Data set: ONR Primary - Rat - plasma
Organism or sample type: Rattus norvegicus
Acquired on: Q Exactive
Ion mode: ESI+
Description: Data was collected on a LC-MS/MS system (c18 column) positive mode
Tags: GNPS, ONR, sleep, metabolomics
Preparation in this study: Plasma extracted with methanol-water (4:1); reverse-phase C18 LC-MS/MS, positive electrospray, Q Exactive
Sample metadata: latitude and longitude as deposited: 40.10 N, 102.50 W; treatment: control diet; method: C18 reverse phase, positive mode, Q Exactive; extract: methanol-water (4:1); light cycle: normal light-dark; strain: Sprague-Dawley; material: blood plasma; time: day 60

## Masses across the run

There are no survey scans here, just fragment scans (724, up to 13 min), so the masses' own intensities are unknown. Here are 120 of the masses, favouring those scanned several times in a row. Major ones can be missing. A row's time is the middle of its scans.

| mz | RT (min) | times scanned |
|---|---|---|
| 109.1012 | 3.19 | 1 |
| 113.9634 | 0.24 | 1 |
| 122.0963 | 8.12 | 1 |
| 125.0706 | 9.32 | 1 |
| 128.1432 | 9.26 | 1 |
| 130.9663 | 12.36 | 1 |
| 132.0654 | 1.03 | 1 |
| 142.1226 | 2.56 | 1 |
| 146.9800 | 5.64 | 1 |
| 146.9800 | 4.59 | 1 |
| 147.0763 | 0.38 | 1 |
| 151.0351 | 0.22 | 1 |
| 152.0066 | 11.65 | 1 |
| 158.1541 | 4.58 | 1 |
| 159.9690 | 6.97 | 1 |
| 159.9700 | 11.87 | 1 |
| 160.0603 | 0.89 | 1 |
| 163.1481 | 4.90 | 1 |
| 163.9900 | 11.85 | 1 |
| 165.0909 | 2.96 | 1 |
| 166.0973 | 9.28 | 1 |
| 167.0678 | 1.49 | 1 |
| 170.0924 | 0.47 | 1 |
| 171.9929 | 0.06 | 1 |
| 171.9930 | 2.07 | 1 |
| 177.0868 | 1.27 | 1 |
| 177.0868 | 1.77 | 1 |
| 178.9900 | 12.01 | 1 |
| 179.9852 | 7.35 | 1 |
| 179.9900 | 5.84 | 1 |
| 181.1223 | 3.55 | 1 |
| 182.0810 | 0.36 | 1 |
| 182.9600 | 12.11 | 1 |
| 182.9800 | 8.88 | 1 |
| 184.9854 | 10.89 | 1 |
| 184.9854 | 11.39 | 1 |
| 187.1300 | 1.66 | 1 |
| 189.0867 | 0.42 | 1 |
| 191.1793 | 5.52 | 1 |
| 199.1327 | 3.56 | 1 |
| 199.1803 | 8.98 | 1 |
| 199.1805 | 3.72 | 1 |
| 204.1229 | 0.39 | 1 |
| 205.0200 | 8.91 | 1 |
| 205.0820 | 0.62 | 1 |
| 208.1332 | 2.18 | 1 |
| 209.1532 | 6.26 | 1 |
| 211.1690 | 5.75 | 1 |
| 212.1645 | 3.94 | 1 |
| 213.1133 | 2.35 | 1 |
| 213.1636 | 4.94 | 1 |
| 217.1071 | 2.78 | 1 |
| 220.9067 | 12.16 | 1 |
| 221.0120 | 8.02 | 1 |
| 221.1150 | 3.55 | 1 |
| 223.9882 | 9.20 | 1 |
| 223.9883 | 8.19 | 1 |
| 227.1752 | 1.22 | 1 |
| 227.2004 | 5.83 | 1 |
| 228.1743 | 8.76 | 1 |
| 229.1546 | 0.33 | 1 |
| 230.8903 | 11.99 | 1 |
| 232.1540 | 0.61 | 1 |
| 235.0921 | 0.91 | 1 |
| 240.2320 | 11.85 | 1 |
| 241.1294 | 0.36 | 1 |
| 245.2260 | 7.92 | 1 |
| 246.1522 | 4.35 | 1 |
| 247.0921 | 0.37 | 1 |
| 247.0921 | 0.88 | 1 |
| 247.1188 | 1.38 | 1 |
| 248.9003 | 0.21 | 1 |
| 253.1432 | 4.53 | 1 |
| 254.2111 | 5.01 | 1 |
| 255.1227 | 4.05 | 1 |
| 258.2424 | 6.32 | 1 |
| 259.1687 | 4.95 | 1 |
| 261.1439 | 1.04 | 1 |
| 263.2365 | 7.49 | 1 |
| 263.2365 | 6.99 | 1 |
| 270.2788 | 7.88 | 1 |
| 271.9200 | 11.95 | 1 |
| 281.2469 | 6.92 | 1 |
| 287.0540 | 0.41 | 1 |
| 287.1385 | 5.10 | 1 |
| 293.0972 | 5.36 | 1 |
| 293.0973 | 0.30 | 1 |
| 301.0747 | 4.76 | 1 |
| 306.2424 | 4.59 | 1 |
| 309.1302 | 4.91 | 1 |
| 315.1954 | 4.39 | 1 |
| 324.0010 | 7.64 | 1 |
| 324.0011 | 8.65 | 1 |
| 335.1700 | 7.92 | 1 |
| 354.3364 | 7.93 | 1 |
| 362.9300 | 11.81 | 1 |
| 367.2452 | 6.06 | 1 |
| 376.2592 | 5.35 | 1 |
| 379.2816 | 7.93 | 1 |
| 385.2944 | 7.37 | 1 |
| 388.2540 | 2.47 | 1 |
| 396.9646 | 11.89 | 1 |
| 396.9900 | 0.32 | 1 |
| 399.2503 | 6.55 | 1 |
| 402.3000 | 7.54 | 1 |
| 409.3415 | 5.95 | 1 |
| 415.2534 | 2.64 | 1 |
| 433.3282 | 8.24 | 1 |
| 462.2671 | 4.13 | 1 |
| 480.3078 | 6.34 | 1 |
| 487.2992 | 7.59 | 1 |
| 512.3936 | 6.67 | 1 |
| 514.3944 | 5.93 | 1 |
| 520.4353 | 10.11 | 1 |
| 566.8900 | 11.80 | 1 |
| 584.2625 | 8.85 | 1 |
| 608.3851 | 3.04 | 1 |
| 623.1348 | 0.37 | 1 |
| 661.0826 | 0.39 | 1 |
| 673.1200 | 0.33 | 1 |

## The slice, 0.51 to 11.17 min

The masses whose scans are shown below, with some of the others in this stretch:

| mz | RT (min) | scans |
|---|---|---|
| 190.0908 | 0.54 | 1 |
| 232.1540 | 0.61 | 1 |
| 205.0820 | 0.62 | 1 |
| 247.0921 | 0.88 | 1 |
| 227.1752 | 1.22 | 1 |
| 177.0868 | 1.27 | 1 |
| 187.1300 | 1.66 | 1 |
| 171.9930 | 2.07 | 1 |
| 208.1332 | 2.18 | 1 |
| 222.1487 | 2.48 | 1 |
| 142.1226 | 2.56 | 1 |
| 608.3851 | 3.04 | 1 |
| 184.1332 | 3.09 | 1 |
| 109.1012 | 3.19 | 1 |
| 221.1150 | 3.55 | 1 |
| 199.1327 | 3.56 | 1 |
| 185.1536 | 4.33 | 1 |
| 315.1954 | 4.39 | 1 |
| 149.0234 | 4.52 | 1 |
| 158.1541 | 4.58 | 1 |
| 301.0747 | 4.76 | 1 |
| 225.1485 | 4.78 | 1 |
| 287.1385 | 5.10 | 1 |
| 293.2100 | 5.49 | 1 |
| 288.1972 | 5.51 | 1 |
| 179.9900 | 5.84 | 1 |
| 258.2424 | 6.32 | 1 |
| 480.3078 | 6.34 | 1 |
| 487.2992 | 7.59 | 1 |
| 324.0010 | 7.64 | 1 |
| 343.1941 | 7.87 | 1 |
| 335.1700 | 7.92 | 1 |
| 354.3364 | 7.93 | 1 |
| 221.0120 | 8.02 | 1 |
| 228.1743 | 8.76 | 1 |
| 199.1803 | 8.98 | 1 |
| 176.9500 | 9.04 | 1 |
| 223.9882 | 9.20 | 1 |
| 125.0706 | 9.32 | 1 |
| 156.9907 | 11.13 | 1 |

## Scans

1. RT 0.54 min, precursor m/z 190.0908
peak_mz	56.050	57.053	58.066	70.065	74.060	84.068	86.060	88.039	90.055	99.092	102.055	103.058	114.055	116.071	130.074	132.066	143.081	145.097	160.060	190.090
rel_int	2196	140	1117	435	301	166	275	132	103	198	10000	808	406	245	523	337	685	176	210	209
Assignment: Tentatively 2-[3-(carboxymethyl)imidazolidin-1-yl]acetic acid, O=C(O)CN1CCN(CC(=O)O)C1 (C7H12N2O4, [M+H]+). Estimated probability 0.51. Class: Carboxylic acids and derivatives. What was isolated is the M+1 isotope of that ion.

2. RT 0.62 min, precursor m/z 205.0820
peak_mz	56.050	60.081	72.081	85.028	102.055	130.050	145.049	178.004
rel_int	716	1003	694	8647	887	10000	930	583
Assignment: Likely formula C7H12N2O5 ([M+H]+, ion C7H13N2O5+). Estimated probability 0.87. Class: Carboxylic acids and derivatives.
Assigned peaks: 56.050: C3H6N+; 60.081: C3H10N+; 72.081: C4H10N+; 85.028: C4H5O2+; 102.055: C4H8NO2+; 130.050: C5H8NO3+; 145.049: C6H9O4+
Candidates for C7H12N2O5 [M+H]+, with the chance of each: O=CN(CCNCC(=O)O)CC(=O)O (in silico), p=16%; glycyl-glutamate, NCC(=O)NC(CCC(=O)O)C(=O)O, p=9%; other, p=75%

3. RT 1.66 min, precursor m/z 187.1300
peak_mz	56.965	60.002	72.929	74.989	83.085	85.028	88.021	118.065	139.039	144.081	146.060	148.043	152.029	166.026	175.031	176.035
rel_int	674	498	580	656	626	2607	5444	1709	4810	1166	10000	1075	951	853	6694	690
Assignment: No formula scored well. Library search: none.

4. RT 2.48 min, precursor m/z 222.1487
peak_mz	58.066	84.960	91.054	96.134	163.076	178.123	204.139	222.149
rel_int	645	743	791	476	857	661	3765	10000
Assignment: Composition C13H20NO2+; not identified further. This scan alone may not settle the call.

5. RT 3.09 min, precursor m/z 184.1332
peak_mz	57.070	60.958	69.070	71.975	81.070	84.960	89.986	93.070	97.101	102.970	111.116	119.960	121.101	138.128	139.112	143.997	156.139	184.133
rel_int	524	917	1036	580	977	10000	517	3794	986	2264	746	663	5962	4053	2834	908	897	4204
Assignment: Composition C10H18NO2+; not identified further. Estimated probability 0.99.
Assigned peaks: 57.070: C4H9+; 69.070: C5H9+; 81.070: C6H9+; 93.070: C7H9+; 97.101: C7H13+; 111.116: C8H15+; 121.101: C9H13+; 138.128: C9H16N+; 139.112: C9H15O+; 156.139: C9H18NO+; 184.133: C10H18NO2+ (precursor)
Candidates, with the chance of each: 10-amino-10-oxodecanoic acid, NC(=O)CCCCCCCCC(=O)O as [M+H-H2O]+, p=13%; azacycloundecane-2,11-dione, O=C1CCCCCCCCC(=O)N1 as [M+H]+, p=4%; other, p=83%

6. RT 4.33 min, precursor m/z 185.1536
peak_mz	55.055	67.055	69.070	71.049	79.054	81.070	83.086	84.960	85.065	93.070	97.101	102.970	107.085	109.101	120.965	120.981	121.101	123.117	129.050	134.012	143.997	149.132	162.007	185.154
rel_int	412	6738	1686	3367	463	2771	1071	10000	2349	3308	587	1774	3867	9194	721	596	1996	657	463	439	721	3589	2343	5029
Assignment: Likely formula C11H20O2 ([M+H]+, ion C11H21O2+). Estimated probability 0.87.
Assigned peaks: 55.055: C4H7+; 67.055: C5H7+; 69.070: C5H9+; 71.049: C4H7O+; 79.054: C6H7+; 81.070: C6H9+; 83.086: C6H11+; 85.065: C5H9O+; 93.070: C7H9+; 97.101: C7H13+; 107.085: C8H11+; 109.101: C8H13+; 121.101: C9H13+; 123.117: C9H15+; 149.132: C11H17+; 185.154: C11H21O2+ (precursor)

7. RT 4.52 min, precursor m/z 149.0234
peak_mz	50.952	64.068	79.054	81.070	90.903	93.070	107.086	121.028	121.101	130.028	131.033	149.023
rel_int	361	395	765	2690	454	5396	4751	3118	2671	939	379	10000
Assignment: Composition C8H5O3+; not identified further. This scan alone may not settle the call.

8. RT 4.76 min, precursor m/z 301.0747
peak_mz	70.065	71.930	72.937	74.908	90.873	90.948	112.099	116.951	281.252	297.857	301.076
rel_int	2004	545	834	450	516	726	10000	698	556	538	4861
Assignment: Low-mass fragments fit 70.065 C4H8N+. Possible markers: 70.065 (proline immonium). Formula candidates: C14H13N4O2S+ 0.44. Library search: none.

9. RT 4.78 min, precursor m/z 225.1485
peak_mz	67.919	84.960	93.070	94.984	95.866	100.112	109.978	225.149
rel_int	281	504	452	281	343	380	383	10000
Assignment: Composition C13H21O3+; not identified further. This scan alone may not settle the call.

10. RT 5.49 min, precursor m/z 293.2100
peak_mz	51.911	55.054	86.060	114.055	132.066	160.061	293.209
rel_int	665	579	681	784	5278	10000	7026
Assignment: Low-mass fragments fit 86.060 C4H8NO+, 55.054 C4H7+. No formula scored well. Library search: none.

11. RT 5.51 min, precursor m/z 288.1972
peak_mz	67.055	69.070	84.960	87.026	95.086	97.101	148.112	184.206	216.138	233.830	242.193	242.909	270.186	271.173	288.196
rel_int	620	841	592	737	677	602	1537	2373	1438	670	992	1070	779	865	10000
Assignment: Precursor loses H2O to 270.186, CH2O2 to 242.193. Low-mass fragments fit 148.112 C10H14N+, 97.101 C7H13+, 95.086 C7H11+, 69.070 C5H9+, 67.055 C5H7+. No formula scored well. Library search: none.

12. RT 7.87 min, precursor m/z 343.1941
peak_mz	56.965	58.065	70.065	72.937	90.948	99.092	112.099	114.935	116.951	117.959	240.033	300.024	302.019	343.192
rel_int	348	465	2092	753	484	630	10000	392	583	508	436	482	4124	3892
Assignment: Low-mass fragments fit 99.092 C5H11N2+, 70.065 C4H8N+. Possible markers: 70.065 (proline immonium). No formula scored well. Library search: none.

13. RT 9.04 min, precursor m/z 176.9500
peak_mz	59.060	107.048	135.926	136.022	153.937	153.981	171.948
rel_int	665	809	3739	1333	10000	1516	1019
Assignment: Likely inorganic or metal-containing ion. Estimated probability 0.80.

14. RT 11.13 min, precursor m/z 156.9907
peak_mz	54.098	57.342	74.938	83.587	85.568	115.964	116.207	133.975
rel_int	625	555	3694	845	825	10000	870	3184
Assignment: Probably not a sample metabolite as such: nickel adduct ion, NiC4H7N2O+. Estimated probability 0.84.

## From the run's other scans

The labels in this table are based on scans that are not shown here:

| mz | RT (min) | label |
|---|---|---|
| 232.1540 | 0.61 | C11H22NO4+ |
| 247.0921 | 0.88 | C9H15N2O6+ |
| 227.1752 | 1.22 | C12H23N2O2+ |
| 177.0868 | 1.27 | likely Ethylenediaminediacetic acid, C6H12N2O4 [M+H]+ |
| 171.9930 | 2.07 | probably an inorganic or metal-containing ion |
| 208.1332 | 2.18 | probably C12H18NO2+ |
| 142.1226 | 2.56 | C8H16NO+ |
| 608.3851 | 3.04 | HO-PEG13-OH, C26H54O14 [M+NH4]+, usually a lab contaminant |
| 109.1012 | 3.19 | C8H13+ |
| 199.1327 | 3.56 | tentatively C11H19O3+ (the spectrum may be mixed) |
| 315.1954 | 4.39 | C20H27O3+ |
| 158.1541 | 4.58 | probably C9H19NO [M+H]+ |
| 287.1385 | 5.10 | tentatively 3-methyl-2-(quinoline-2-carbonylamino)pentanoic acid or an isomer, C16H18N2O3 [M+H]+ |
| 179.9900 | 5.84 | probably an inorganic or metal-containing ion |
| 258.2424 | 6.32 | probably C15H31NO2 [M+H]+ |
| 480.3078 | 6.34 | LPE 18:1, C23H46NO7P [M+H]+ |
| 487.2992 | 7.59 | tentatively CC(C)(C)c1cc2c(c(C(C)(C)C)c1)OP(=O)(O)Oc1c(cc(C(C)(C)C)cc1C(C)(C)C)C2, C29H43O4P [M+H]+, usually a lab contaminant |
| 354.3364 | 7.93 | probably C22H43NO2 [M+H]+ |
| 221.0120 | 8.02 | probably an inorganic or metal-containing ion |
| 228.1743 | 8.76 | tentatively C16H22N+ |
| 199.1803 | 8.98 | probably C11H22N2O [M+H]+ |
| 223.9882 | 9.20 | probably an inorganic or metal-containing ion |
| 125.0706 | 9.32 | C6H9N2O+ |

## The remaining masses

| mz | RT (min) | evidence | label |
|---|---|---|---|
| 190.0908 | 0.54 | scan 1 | perhaps an isotope peak of C7H13N2O4+ |
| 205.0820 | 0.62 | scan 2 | probably C7H12N2O5 [M+H]+ |
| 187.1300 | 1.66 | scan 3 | not assigned |
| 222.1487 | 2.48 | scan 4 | probably C13H20NO2+ |
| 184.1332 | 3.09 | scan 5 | C10H18NO2+ |
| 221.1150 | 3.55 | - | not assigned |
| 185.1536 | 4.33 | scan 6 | probably C11H20O2 [M+H]+ |
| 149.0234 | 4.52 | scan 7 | probably C8H5O3+ |
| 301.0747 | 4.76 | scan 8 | not assigned |
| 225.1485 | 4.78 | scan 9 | probably C13H21O3+ |
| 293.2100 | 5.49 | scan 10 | not assigned |
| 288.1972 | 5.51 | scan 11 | not assigned |
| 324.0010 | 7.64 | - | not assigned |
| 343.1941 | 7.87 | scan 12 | not assigned |
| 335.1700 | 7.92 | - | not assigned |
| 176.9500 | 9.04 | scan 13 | probably an inorganic or metal-containing ion |
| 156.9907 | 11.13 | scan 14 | probably a nickel adduct ion |